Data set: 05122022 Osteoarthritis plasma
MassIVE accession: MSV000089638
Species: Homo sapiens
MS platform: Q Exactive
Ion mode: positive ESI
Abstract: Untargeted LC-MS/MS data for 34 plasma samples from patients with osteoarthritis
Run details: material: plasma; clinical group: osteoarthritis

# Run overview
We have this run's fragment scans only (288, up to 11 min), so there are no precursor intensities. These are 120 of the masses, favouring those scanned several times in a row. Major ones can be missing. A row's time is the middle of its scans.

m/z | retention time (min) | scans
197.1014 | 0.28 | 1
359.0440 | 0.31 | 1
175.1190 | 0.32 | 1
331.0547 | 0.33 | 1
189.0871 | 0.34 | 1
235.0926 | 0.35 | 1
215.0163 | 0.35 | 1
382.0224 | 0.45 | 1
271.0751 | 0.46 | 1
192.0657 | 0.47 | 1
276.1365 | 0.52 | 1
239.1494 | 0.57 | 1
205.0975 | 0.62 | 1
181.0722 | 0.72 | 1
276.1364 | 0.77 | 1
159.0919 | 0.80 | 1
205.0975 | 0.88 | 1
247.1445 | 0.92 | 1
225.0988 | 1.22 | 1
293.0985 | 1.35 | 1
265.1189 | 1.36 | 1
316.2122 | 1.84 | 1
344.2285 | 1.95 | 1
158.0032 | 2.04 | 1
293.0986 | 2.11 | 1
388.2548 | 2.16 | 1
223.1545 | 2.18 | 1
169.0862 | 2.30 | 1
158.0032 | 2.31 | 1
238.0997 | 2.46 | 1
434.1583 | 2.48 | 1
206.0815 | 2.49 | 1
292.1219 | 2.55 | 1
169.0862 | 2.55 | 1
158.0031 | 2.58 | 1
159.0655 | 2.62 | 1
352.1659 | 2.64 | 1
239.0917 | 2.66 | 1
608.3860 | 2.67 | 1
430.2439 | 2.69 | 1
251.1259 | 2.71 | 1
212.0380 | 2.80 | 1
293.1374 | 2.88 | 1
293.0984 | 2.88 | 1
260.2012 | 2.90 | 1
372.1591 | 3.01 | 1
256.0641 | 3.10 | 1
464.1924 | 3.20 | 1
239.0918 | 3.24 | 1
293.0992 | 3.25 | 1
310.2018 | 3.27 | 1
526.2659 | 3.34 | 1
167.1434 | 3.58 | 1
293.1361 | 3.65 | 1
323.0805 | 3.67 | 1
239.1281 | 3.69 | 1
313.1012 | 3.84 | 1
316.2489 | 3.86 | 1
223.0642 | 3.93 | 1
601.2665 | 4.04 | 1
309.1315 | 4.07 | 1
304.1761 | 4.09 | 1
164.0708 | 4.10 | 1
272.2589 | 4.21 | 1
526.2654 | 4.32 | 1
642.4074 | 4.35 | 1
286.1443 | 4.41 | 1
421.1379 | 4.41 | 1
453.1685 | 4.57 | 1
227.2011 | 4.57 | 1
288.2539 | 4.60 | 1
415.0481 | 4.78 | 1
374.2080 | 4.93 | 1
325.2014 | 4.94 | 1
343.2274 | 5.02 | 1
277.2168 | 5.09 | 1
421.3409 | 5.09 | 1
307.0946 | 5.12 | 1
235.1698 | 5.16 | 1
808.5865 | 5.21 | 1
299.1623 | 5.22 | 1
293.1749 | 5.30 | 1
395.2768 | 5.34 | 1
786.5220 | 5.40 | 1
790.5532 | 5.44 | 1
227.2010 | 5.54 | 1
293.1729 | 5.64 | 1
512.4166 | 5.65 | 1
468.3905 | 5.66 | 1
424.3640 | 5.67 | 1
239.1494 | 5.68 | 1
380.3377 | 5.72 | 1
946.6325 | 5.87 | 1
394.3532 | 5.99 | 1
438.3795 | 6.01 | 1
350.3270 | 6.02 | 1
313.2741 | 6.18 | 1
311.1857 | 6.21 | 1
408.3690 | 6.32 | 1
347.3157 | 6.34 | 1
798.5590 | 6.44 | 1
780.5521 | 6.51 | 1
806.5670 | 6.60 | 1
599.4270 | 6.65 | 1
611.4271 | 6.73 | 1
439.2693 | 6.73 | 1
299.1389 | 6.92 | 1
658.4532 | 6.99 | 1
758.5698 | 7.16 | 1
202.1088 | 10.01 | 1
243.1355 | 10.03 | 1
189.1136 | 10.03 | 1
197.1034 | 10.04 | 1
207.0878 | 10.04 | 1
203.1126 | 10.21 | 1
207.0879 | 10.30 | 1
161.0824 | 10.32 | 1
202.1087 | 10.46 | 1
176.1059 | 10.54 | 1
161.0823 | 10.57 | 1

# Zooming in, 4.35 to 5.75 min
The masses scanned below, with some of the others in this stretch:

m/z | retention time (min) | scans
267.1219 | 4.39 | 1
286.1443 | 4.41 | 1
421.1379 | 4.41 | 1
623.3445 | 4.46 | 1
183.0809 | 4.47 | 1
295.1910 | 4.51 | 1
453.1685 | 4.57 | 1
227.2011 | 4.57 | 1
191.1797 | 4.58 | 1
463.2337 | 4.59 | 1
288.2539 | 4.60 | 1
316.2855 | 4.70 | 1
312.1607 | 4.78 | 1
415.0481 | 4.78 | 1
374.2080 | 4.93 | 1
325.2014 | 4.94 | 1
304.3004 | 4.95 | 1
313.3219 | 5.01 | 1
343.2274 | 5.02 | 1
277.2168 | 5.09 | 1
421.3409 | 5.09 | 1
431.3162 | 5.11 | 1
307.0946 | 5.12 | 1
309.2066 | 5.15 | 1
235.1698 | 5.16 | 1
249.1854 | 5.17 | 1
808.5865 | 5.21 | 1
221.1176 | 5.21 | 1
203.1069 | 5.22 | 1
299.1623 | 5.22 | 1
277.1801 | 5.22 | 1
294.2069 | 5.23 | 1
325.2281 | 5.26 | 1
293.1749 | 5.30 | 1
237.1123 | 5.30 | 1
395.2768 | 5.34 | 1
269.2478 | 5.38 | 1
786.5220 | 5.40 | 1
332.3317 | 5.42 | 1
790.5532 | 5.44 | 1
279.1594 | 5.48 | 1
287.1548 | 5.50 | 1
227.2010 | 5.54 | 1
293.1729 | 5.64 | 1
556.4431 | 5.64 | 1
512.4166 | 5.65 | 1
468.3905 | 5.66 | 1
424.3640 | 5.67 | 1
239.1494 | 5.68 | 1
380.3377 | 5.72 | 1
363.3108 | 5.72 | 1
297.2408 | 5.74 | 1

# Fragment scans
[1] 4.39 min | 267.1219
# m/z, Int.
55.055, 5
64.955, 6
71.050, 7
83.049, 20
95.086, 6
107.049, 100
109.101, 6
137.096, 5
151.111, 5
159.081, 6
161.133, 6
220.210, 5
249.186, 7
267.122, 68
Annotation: The ion is C14H19O5+. Confidence 0.99.

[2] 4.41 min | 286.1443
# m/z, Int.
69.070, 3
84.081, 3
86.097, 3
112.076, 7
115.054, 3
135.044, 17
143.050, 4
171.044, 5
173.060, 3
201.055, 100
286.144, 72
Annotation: Neutral formula C17H19NO3 ([M+H]+); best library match Piperine, SMILES c12ccc(C=CC=CC(=O)N3CCCCC3)cc1OCO2. Isomers are not excluded. Compound class: Alkaloids and derivatives.

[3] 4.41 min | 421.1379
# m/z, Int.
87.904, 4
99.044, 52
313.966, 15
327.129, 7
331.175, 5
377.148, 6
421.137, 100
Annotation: Neutral losses: CO2 to 377.148. Low-mass fragments fit 99.044 C5H7O2+.

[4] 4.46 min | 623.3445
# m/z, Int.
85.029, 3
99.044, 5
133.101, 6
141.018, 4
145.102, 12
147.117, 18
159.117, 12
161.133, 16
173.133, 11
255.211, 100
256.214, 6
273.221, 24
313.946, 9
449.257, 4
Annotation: C33H51O11+; most likely C33H50O11 as [M+H]+. No structure assigned. Confidence 0.94. Class: Steroids and steroid derivatives.
Possible structures for C33H50O11 [M+H]+ (probability): CC1C2C(CC3C4CCC5CC(OC6OC(C(=O)O)C(O)C(O)C6O)CCC5(C)C4CCC32C)OC12CCC(C(=O)O)CO2 (in silico), p=0.14 | not listed, p=0.86

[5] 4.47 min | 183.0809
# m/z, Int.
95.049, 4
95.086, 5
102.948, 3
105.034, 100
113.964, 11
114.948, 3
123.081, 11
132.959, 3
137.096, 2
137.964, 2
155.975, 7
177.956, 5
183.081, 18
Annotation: C13H10O, seen as [M+H]+; assigned to Benzophenone, O=C(c1ccccc1)c1ccccc1. Confidence 0.92. Class: Benzene and substituted derivatives.
Possible structures for C13H10O [M+H]+ (probability): Benzophenone, O=C(c1ccccc1)c1ccccc1, p=0.92 | not listed, p=0.08

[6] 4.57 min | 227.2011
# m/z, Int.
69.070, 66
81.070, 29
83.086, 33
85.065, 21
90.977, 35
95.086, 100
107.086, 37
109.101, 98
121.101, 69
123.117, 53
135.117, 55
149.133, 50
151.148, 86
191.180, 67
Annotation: The ion is C14H27O2+. Confidence 1.00.

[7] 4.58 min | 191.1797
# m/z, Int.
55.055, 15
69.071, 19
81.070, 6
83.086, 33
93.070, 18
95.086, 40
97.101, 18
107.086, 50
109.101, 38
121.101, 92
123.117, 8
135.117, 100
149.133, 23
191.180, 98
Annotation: The ion is C14H23+. Confidence 1.00.

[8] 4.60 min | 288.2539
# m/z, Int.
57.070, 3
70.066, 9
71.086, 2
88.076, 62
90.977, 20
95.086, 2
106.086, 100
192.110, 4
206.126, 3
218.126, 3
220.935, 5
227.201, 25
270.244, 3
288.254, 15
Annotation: Lauryl diethanolamide, C16H33NO3, [M+H]+, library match (level 2). SMILES CCCCCCCCCCCC(=O)N(CCO)CCO Chain isomers are possible. Class: Fatty Acyls.

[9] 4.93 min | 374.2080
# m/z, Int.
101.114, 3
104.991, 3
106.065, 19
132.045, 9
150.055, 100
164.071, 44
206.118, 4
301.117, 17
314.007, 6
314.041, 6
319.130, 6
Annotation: C20H28N3O4+; most likely C20H24N2O4 as [M+NH4]+. No structure assigned. Confidence 0.97. Class: Benzene and substituted derivatives.
Possible structures for C20H24N2O4 [M+NH4]+ (probability): COC(=O)Nc1ccc(Cc2ccc(NC(=O)OC(C)(C)C)cc2)cc1 (in silico), p=0.10 | CCCCOC(=O)Nc1ccc(Cc2ccc(NC(=O)OC)cc2)cc1, p=0.05 | not listed, p=0.85

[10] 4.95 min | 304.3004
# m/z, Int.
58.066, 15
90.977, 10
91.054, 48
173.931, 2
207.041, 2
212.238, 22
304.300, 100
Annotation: The ion is C21H38N+. Confidence 1.00. Class: Benzene and substituted derivatives.

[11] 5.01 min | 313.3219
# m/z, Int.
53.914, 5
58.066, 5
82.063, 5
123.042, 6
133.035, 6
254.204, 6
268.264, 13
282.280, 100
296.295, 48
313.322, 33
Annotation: C19H41N2O+; most likely C19H40N2O as [M+H]+. No structure assigned. Confidence 0.97.

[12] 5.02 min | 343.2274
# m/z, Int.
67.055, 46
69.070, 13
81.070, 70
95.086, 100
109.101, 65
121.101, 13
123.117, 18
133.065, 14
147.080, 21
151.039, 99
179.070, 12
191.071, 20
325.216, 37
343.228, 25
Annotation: Formula C22H30O3, ion [M+H]+. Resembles 2-Hydroxy-6-[(8Z,11Z)-8,11,14-pentadecatrien-1-yl]benzoic acid (C(=C)CC=CCC=CCCCCCCCc1cccc(O)c1C(=O)O) but not peak for peak; possibly an isomer. Chain, branch and double-bond positions are not determined. Compound class: Benzenoids / Benzene and substituted derivatives.

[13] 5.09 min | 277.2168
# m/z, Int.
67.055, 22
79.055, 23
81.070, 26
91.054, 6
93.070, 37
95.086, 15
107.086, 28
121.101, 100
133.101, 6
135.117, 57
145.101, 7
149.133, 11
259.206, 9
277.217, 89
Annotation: C18H30O3, seen as [M+H-H2O]+: FA 18:3;O. The places of the oxygens and of any double bond are not determined. (fatty acid)

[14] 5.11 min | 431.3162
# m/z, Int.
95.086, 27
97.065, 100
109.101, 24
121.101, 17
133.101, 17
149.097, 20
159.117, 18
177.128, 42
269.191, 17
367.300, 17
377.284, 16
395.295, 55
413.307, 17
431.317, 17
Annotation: C27H42O4, seen as [M+H]+; assigned to CC(CCCC(C)C1CCC2C3C(O)CC4=CC(=O)CCC4(C)C3CCC12C)C(=O)O. Confidence 0.95. Class: Steroids and steroid derivatives.
Possible structures for C27H42O4 [M+H]+ (probability): CC(CCCC(C)C1CCC2C3C(O)CC4=CC(=O)CCC4(C)C3CCC12C)C(=O)O, p=0.95 | not listed, p=0.05

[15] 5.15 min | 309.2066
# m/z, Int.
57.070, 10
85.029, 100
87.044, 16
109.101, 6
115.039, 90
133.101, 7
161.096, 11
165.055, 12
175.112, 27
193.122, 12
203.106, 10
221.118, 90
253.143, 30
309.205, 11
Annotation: The ion is C18H29O4+. Confidence 0.97.

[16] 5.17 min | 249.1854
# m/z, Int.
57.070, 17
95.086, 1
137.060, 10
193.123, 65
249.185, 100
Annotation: The ion is C16H25O2+. Confidence 1.00.

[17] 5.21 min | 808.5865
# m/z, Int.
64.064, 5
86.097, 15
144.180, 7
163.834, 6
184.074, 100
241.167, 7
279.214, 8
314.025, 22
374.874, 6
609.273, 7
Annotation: [M+H]+ of PC 38:5, C46H82NO8P (rule-based lipid annotation).

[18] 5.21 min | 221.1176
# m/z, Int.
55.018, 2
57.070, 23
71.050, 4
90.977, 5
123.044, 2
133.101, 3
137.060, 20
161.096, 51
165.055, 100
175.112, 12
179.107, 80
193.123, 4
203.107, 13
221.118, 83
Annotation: The ion is C13H17O3+. Confidence 1.00.

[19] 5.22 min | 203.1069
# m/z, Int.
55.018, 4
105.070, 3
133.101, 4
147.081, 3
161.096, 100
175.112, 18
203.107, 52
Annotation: The ion is C13H15O2+. Confidence 1.00.

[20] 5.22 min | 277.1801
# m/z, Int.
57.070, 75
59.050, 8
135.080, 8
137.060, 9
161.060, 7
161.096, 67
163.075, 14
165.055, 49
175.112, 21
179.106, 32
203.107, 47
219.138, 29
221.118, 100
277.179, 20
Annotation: The ion is C17H25O3+. Confidence 1.00.

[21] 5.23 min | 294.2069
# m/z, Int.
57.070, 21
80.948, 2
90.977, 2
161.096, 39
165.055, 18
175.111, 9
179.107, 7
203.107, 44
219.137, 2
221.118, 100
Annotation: The ion is C17H28NO3+. Confidence 1.00. Class: Benzene and substituted derivatives.

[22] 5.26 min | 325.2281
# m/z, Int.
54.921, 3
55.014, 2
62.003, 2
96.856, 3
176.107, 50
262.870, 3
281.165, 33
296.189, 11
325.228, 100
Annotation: The ion is C21H29N2O+. Confidence 1.00. Class: Benzene and substituted derivatives.

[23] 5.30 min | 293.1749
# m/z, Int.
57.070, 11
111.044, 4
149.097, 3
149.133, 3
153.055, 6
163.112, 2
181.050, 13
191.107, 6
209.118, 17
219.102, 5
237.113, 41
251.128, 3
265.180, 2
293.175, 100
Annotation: The ion is C17H25O4+. Confidence 0.99.

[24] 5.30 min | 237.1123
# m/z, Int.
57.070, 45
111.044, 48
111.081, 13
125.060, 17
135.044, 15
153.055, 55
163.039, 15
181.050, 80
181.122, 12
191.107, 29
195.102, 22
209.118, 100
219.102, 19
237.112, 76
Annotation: The ion is C13H17O4+. Confidence 0.99.

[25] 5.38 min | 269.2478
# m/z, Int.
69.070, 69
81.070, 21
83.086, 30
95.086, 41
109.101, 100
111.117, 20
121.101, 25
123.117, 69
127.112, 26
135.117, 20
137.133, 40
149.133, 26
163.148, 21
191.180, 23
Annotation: C17H33O2+; most likely C17H32O2 as [M+H]+. No structure assigned. Confidence 0.86.
Possible structures for C17H32O2 [M+H]+ (probability): CC(O)CC1C(C)(O)CCC2C(C)(C)CCCC21C, p=0.16 | not listed, p=0.84

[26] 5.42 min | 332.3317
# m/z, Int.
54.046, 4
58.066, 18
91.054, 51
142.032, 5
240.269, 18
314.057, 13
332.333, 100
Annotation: [M]+ of C23H42N: Benzyl-dimethyl-tetradecylammonium, CCCCCCCCCCCCCC[N+](C)(C)Cc1ccccc1, or an isomer much like it. Confidence 0.94. Class: Benzene and substituted derivatives.

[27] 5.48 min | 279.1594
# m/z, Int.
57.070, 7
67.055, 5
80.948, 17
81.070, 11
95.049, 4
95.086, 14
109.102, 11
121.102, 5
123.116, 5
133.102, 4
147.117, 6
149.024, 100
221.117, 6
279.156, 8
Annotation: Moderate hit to Dibutyl phthalate, CCCCOC(=O)c1ccccc1C(=O)OCCCC; C16H22O4 as [M+H]+. The formula is firmer than the structure. Could also be O=C1CCC2(CC1)OOC1(O2)C2CC3CC(C2)CC1C3. Class: Benzene and substituted derivatives.

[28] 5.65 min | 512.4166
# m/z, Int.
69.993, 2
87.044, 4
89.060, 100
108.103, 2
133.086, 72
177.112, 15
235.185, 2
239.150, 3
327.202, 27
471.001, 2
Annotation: C26H58NO8+; most likely C26H54O8 as [M+NH4]+. No structure assigned. Confidence 0.96. Class: Organooxygen compounds.

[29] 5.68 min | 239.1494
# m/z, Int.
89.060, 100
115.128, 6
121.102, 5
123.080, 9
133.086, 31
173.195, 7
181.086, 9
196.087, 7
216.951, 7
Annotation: The ion is C10H23O6+. Confidence 0.99. Class: Organooxygen compounds. May be an in-source fragment.

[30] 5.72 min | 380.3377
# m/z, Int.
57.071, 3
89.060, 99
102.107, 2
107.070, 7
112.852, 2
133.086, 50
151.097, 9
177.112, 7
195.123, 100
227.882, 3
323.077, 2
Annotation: [M+NH4]+ of C20H42O5; a weak lead is 3,6,9,12-Tetraoxatetracosan-1-ol, CCCCCCCCCCCCOCCOCCOCCOCCO or something close to it. Confidence 0.69. Class: Organooxygen compounds.

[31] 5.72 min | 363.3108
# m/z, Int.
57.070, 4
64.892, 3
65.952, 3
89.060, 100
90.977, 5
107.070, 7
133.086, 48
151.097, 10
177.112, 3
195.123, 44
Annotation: Elutes with scan 30, and the two masses fit one molecule, C20H42O5, as [M+NH4]+ there and [M+H]+ here. That would make the ion C20H43O5+.

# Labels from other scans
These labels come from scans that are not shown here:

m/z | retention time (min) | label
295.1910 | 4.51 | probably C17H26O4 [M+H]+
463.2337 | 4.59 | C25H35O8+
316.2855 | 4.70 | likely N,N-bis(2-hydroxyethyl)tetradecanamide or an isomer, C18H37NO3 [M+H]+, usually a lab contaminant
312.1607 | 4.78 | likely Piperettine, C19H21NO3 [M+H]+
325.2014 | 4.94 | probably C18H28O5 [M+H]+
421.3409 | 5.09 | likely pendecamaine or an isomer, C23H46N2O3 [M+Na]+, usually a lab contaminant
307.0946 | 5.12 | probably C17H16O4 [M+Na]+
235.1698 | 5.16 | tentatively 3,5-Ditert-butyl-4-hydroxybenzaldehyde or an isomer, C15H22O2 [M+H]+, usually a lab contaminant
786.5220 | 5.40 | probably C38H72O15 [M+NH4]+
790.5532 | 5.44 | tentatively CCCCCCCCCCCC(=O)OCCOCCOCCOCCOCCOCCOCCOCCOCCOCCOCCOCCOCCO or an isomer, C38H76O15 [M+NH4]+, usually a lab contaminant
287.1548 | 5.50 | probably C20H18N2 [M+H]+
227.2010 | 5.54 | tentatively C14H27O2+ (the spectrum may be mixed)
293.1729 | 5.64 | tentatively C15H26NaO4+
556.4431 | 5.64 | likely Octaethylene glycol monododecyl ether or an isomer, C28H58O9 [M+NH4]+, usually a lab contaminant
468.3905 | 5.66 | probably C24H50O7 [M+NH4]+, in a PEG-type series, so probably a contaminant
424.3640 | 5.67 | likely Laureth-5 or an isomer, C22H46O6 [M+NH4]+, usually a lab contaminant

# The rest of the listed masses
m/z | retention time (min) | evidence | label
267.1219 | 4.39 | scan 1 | C14H19O5+
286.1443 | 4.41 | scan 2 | putatively Piperine, C17H19NO3 [M+H]+
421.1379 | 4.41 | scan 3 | unlabelled
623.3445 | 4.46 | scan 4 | probably C33H50O11 [M+H]+
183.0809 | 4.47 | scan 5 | Benzophenone, C13H10O [M+H]+, usually a lab contaminant
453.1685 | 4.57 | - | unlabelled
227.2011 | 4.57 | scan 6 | C14H27O2+
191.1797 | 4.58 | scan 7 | C14H23+
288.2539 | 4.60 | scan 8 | putatively Lauryl diethanolamide or an isomer, C16H33NO3 [M+H]+, usually a lab contaminant
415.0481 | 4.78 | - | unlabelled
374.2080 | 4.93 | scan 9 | probably C20H24N2O4 [M+NH4]+
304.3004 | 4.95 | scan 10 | C21H38N+
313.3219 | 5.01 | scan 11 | probably C19H40N2O [M+H]+
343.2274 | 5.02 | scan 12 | tentatively 2-Hydroxy-6-[(8Z,11Z)-8,11,14-pentadecatrien-1-yl]benzoic acid or an isomer, C22H30O3 [M+H]+
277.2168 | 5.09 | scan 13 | putatively FA 18:3;O, C18H30O3 [M+H-H2O]+
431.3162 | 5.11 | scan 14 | CC(CCCC(C)C1CCC2C3C(O)CC4=CC(=O)CCC4(C)C3CCC12C)C(=O)O, C27H42O4 [M+H]+
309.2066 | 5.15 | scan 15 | C18H29O4+
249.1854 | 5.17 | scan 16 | C16H25O2+
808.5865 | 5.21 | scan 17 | PC 38:5, C46H82NO8P [M+H]+
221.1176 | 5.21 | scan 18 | C13H17O3+
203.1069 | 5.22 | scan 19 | C13H15O2+
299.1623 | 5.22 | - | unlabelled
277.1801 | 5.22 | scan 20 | C17H25O3+
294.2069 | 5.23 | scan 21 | C17H28NO3+
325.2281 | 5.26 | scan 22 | C21H29N2O+
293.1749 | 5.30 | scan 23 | C17H25O4+
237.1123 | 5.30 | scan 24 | C13H17O4+
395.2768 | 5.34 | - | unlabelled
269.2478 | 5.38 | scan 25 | probably C17H32O2 [M+H]+
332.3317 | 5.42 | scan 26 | Benzyl-dimethyl-tetradecylammonium or an isomer, C23H42N [M]+, usually a lab contaminant
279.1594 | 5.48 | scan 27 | tentatively Dibutyl phthalate or an isomer, C16H22O4 [M+H]+, usually a lab contaminant
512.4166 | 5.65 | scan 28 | probably C26H54O8 [M+NH4]+, in a PEG-type series, so probably a contaminant
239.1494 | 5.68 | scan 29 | C10H23O6+
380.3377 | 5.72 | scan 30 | tentatively 3,6,9,12-Tetraoxatetracosan-1-ol or an isomer, C20H42O5 [M+NH4]+, usually a lab contaminant
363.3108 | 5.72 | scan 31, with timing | probably [M+H]+ of the molecule that gives 380.3377 (tentatively 3,6,9,12-Tetraoxatetracosan-1-ol or an isomer), usually a lab contaminant
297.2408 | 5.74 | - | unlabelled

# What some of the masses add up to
- At 5.72 min, 2 masses probably come from one molecule, tentatively 3,6,9,12-Tetraoxatetracosan-1-ol or an isomer (C20H42O5), usually a lab contaminant: 380.3377 [M+NH4]+ and 363.3108 [M+H]+.